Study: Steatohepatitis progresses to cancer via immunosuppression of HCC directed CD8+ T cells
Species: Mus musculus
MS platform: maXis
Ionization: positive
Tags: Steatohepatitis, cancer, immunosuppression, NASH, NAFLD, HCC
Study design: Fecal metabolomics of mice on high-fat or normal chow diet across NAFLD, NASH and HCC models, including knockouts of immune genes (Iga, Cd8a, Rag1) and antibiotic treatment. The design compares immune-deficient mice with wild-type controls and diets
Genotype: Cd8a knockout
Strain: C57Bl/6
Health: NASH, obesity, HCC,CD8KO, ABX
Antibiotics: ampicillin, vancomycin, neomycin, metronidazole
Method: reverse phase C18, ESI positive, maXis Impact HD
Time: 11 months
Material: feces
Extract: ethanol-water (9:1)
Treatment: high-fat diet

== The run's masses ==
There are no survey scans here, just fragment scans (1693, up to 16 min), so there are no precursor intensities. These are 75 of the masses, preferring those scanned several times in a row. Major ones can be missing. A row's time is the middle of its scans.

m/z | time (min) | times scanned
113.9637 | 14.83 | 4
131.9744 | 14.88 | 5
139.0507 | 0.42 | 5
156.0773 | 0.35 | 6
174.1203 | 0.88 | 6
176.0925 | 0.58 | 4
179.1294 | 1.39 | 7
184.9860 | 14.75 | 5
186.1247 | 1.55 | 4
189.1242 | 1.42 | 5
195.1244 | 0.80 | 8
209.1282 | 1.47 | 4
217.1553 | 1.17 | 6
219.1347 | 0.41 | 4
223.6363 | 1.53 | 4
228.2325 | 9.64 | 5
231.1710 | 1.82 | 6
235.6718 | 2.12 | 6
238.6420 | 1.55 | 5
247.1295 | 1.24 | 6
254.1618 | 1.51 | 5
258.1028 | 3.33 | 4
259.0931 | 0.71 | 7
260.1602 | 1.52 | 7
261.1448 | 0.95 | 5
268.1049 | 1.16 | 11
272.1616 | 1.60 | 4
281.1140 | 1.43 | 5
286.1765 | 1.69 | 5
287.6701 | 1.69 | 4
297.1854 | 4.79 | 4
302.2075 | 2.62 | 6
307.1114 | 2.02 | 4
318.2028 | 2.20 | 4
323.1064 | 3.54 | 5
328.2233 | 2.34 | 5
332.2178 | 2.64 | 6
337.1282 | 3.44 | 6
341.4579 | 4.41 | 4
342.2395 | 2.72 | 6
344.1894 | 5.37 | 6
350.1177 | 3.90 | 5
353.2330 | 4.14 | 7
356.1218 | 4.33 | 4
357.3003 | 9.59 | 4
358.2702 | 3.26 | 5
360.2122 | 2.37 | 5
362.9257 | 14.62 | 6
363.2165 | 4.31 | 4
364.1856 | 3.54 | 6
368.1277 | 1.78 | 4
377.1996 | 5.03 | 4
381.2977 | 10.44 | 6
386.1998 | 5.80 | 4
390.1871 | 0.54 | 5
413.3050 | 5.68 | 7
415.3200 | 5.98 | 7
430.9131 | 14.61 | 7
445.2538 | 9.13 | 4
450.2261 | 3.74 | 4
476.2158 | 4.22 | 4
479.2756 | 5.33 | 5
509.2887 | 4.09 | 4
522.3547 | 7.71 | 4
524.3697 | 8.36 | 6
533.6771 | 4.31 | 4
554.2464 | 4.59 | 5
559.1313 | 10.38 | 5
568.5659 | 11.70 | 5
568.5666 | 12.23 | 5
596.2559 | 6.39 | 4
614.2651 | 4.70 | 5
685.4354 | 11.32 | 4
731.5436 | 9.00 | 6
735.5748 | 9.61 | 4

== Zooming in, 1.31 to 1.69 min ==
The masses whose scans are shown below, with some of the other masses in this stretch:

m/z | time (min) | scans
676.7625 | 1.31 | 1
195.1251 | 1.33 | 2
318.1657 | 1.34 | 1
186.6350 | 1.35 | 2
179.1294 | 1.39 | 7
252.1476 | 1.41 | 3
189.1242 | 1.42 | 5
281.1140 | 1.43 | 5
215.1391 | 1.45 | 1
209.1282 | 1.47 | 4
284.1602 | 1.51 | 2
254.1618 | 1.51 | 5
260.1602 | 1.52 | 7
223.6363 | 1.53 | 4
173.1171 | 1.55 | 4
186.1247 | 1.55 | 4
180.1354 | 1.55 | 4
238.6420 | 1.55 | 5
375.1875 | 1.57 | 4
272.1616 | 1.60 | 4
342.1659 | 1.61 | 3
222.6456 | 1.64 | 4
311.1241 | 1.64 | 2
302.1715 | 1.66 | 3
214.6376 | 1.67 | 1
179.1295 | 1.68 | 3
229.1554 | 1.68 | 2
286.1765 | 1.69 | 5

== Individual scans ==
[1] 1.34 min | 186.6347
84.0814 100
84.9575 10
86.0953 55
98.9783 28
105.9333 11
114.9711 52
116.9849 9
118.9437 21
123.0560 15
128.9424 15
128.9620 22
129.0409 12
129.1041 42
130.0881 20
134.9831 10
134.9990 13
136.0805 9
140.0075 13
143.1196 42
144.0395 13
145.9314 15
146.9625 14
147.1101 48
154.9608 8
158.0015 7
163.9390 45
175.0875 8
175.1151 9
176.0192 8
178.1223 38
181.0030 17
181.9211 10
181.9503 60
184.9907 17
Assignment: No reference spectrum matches. No confident formula.

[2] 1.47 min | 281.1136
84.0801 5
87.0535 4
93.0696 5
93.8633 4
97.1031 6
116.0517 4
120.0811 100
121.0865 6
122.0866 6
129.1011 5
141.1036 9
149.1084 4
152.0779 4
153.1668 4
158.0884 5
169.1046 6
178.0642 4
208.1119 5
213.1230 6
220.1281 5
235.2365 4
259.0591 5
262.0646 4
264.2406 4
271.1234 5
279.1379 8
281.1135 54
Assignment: Tentative composition C13H17N2O5+. This scan alone may not settle the call. Estimated probability 0.72.
Annotated peaks:
  281.1135: C13H17N2O5+ precursor
  149.1084: C9H13N2+
  141.1036: C7H13N2O+
  129.1011: C6H13N2O+
  120.0811: C8H10N+
  93.0696: C7H9+
  87.0535: C3H7N2O+
  84.0801: C5H10N+
Structure candidates for C13H16N2O5 [M+H]+, most likely first:
  H-phe-asp-oh, NC(Cc1ccccc1)C(=O)NC(CC(=O)O)C(=O)O, p=0.25
  Asp-Phe, NC(CC(=O)O)C(=O)NC(Cc1ccccc1)C(=O)O, p=0.07
  other, p=0.68

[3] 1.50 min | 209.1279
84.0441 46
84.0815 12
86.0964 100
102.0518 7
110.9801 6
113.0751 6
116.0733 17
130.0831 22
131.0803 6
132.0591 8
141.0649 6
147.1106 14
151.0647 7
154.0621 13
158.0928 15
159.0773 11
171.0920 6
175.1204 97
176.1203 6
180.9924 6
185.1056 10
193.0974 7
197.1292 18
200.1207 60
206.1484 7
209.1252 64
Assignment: Tentative composition C9H18N2NaO2+. This ion alone may not settle the call.

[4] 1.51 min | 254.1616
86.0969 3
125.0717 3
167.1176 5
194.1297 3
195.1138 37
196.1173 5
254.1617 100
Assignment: C11H20N5O2+; most likely C11H19N5O2 as [M+H]+. No structure assigned. Estimated probability 0.95.
Annotated peaks:
  254.1617: C11H20N5O2+ precursor
  195.1138: C10H15N2O2+ loss of CH5N3
  194.1297: C10H16N3O+ loss of CH4N2O
  167.1176: C9H15N2O+ loss of C2H5N3O
  125.0717: C6H9N2O+
  86.0969: C5H12N+
Structure candidates for C11H19N5O2 [M+H]+, most likely first:
  Verpacamide A, NC(N)=NCCCC1NC(=O)C2CCCN2C1=O, p=0.59
  other, p=0.41

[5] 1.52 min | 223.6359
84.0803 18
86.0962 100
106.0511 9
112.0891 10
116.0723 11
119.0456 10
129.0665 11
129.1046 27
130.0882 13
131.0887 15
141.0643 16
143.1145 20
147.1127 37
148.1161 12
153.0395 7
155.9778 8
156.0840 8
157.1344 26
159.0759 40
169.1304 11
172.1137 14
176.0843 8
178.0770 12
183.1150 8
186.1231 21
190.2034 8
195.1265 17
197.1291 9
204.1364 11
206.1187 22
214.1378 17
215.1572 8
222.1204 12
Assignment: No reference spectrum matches. No confident formula.

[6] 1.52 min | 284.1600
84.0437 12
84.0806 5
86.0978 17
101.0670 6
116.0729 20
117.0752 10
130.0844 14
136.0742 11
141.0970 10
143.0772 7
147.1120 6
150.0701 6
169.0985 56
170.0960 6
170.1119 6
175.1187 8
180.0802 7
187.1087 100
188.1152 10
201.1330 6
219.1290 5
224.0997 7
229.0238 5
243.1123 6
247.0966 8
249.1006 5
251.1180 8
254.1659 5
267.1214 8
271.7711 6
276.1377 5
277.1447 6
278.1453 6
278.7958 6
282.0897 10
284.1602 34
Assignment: C13H22N3O4+; most likely C13H21N3O4 as [M+H]+. No structure assigned. Estimated probability 0.83.
Annotated peaks:
  284.1602: C13H22N3O4+ precursor
  187.1087: C8H15N2O3+ loss of C5H7NO
  170.0960: C12H12N+
  169.0985: C8H13N2O2+
  147.1120: C6H15N2O2+
  136.0742: C8H10NO+
  130.0844: C6H12NO2+
  86.0978: C5H12N+
  84.0806: C5H10N+
  84.0437: C4H6NO+
Structure candidates for C13H21N3O4 [M+H]+, most likely first:
  Pro-Ala-Pro, CC(NC(=O)C1CCCN1)C(=O)N1CCCC1C(=O)O, p=0.11
  other, p=0.89

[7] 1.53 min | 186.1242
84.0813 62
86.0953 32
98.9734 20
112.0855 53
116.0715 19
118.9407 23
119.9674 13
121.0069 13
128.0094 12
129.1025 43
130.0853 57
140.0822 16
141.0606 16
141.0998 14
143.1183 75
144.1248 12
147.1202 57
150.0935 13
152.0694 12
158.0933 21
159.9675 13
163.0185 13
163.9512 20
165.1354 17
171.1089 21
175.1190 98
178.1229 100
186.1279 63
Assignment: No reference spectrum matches. No confident formula. Losses from the precursor: C2H4 to 158.0933, HNCO to 143.1183, C2H6O to 140.0822. Low-mass fragments fit 116.0715 C5H10NO2+, 86.0953 C5H12N+, 84.0813 C5H10N+. Often a marker: 86.0953 (leucine or isoleucine immonium), 84.0813 (lysine or pipecolate immonium); isomers are possible.

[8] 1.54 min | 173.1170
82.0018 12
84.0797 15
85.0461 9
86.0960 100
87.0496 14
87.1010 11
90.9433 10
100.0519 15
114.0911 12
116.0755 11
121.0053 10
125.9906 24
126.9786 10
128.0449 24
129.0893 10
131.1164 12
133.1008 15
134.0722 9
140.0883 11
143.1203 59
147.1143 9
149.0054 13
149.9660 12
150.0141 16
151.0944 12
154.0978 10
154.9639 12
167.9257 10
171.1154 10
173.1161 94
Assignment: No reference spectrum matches. No confident formula.

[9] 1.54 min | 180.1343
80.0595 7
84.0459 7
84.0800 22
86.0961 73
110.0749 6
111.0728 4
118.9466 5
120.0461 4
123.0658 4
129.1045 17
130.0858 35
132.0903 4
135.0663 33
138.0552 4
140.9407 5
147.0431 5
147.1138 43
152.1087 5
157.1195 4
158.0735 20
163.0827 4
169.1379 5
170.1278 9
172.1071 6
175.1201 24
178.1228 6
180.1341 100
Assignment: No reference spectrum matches. Ranked ion formulas (unconfirmed): C6H18N3O3+ 0.08. Low-mass fragments fit 86.0961 C5H12N+, 84.0800 C5H10N+. Often a marker: 86.0961 (leucine or isoleucine immonium), 84.0800 (lysine or pipecolate immonium); isomers are possible.

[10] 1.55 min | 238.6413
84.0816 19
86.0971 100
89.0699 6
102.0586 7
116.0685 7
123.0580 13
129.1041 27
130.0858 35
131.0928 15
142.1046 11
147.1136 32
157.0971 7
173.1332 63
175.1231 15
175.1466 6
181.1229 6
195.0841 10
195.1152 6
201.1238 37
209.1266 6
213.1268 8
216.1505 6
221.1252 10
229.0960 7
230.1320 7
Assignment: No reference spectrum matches. No confident formula.

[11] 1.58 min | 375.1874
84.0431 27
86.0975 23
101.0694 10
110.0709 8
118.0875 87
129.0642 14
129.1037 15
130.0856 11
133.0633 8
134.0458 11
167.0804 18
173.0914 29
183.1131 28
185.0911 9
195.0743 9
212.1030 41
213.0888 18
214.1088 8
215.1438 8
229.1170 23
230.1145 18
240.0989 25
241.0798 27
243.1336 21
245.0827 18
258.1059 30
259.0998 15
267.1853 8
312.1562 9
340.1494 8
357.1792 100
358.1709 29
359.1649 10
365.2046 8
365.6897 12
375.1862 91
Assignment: C15H27N4O7+; most likely C15H26N4O7 as [M+H]+. No structure assigned. This scan alone may not settle the call. Estimated probability 0.91.
Annotated peaks:
  375.1862: C15H27N4O7+ precursor
  357.1792: C15H25N4O6+ loss of H2O
  340.1494: C15H22N3O6+ loss of H2O + NH3
  312.1562: C14H22N3O5+ loss of CH5NO2
  258.1059: C10H16N3O5+
  243.1336: C11H19N2O4+
  240.0989: C10H14N3O4+
  230.1145: C9H16N3O4+
  229.1170: C10H17N2O4+
  212.1030: C9H14N3O3+
  185.0911: C8H13N2O3+
  183.1131: C9H15N2O2+
  173.0914: C7H13N2O3+
  167.0804: C8H11N2O2+
  134.0458: C4H8NO4+
  130.0856: C6H12NO2+
  129.1037: C6H13N2O+
  129.0642: C5H9N2O2+
  118.0875: C5H12NO2+
  110.0709: C5H8N3+
  101.0694: C4H9N2O+
  86.0975: C5H12N+
Structure candidates for C15H26N4O7 [M+H]+, most likely first:
  Gln-Glu-Val, CC(C)C(NC(=O)C(CCC(=O)O)NC(=O)C(N)CCC(N)=O)C(=O)O, p=0.31
  Glu-Gln-Val, CC(C)C(NC(=O)C(CCC(N)=O)NC(=O)C(N)CCC(=O)O)C(=O)O, p=0.08
  other, p=0.61

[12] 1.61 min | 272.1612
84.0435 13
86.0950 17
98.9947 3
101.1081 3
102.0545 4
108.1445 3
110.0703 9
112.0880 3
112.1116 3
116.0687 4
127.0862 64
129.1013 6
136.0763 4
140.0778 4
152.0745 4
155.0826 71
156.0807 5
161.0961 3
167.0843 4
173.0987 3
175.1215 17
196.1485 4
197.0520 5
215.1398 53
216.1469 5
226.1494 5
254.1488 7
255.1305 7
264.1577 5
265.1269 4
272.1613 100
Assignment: Tentatively Gly-Pro-Val, CC(C)C(NC(=O)C1CCCN1C(=O)CN)C(=O)O or a related isomer (C12H21N3O4, [M+H]+). Estimated probability 0.58.
Annotated peaks:
  272.1613: C12H22N3O4+ precursor
  254.1488: C12H20N3O3+ loss of H2O
  215.1398: C10H19N2O3+ loss of C2H3NO
  175.1215: C11H15N2+
  161.0961: C11H13O+
  156.0807: C11H10N+
  155.0826: C7H11N2O2+
  136.0763: C8H10NO+
  129.1013: C6H13N2O+
  127.0862: C6H11N2O+
  112.1116: C7H14N+
  112.0880: C5H10N3+
  110.0703: C5H8N3+
  102.0545: C4H8NO2+
  101.1081: C5H13N2+
  86.0950: C5H12N+
  84.0435: C4H6NO+

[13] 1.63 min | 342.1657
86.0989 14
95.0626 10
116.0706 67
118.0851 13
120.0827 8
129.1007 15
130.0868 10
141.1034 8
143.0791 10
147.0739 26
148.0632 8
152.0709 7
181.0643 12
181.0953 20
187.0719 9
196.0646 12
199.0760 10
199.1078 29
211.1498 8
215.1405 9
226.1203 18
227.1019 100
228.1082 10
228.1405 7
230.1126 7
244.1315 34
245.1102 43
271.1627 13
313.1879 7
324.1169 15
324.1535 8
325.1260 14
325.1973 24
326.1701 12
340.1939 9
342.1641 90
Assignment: Tentative composition C15H24N3O6+. Estimated probability 0.58.
Annotated peaks:
  342.1641: C15H24N3O6+ precursor
  324.1535: C15H22N3O5+ loss of H2O
  271.1627: C13H23N2O4+ loss of C2HNO2
  244.1315: C10H18N3O4+ loss of C5H6O2
  230.1126: C9H16N3O4+
  227.1019: C10H15N2O4+
  215.1405: C10H19N2O3+
  199.1078: C9H15N2O3+
  199.0760: C13H11O2+
  187.0719: C7H11N2O4+
  181.0953: C9H13N2O2+
  181.0643: C13H9O+
  152.0709: C8H10NO2+
  141.1034: C7H13N2O+
  130.0868: C6H12NO2+
  129.1007: C6H13N2O+
  118.0851: C5H12NO2+
  116.0706: C5H10NO2+
Structure candidates for C15H23N3O6 [M+H]+, most likely first:
  Pro-Glu-Pro, O=C(O)CCC(NC(=O)C1CCCN1)C(=O)N1CCCC1C(=O)O, p=0.10
  CC(O)C(NC(=O)C1CCCN1C=O)C(=O)N1CCCC1C(=O)O (in silico), p=0.03
  CC(C(=O)O)C(NC(=O)C1CCCN1)C(=O)N1CCCC1C(=O)O (in silico), p=0.03
  other, p=0.84

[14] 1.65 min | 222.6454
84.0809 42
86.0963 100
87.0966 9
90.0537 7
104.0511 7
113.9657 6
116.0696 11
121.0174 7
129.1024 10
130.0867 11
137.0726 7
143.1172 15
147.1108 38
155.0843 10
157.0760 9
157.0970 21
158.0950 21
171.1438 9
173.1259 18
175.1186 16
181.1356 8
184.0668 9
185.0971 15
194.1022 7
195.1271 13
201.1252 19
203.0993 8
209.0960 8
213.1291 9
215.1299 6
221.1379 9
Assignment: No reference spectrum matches. No confident formula.

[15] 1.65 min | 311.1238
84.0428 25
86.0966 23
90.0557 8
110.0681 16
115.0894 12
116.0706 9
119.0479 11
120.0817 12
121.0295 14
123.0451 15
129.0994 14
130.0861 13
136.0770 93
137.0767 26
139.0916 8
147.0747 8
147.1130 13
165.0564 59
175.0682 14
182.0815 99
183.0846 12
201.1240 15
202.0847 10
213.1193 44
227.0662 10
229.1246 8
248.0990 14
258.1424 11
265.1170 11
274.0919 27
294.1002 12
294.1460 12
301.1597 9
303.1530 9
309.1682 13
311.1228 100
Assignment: [M+H]+ of C14H18N2O6, probably Glutamyltyrosine, NC(CCC(=O)NC(Cc1ccc(O)cc1)C(=O)O)C(=O)O. Estimated probability 0.79. Likely class: Carboxylic acids and derivatives.
Annotated peaks:
  311.1228: C14H19N2O6+ precursor
  294.1002: C14H16NO6+ loss of NH3
  265.1170: C13H17N2O4+ loss of CH2O2
  227.0662: C9H11N2O5+ loss of C5H8O
  202.0847: C12H12NO2+
  182.0815: C9H12NO3+ (piece *NC(Cc1ccc(O)cc1)C(=O)O)
  147.1130: C6H15N2O2+
  147.0747: C5H11N2O3+ (piece *NC(=O)CCC(N)C(=O)O)
  136.0770: C8H10NO+ tyrosine immonium
  130.0861: C6H12NO2+
  123.0451: C7H7O2+
  121.0295: C7H5O2+
  120.0817: C8H10N+ phenylalanine immonium
  119.0479: C8H7O+
  116.0706: C5H10NO2+
  90.0557: C3H8NO2+
  86.0966: C5H12N+
  84.0428: C4H6NO+
Structure candidates for C14H18N2O6 [M+H]+, most likely first:
  Glutamyltyrosine, NC(CCC(=O)NC(Cc1ccc(O)cc1)C(=O)O)C(=O)O, p=0.79
  other, p=0.21

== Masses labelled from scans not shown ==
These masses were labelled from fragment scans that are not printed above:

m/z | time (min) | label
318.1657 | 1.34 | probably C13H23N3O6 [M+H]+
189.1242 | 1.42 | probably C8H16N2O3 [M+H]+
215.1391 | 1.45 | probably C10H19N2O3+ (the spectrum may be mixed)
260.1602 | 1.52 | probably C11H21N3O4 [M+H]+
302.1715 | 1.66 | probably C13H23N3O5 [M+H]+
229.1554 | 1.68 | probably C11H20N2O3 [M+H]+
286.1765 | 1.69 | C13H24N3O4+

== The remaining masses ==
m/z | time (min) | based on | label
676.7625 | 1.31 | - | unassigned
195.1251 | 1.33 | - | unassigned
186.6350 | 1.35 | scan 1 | unassigned
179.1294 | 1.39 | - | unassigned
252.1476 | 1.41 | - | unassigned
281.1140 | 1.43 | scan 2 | tentatively C13H17N2O5+
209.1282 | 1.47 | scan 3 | tentatively C9H18N2NaO2+
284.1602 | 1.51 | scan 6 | probably C13H21N3O4 [M+H]+
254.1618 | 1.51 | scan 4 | probably C11H19N5O2 [M+H]+
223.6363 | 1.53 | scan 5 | unassigned
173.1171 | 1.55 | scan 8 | unassigned
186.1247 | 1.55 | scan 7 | unassigned
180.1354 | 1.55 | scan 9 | unassigned
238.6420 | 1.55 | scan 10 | unassigned
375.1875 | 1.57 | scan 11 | probably C15H26N4O7 [M+H]+
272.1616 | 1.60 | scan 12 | tentatively Gly-Pro-Val or an isomer, C12H21N3O4 [M+H]+
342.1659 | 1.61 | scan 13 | tentatively C15H24N3O6+
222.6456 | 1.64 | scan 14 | unassigned
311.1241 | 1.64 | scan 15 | likely Glutamyltyrosine, C14H18N2O6 [M+H]+
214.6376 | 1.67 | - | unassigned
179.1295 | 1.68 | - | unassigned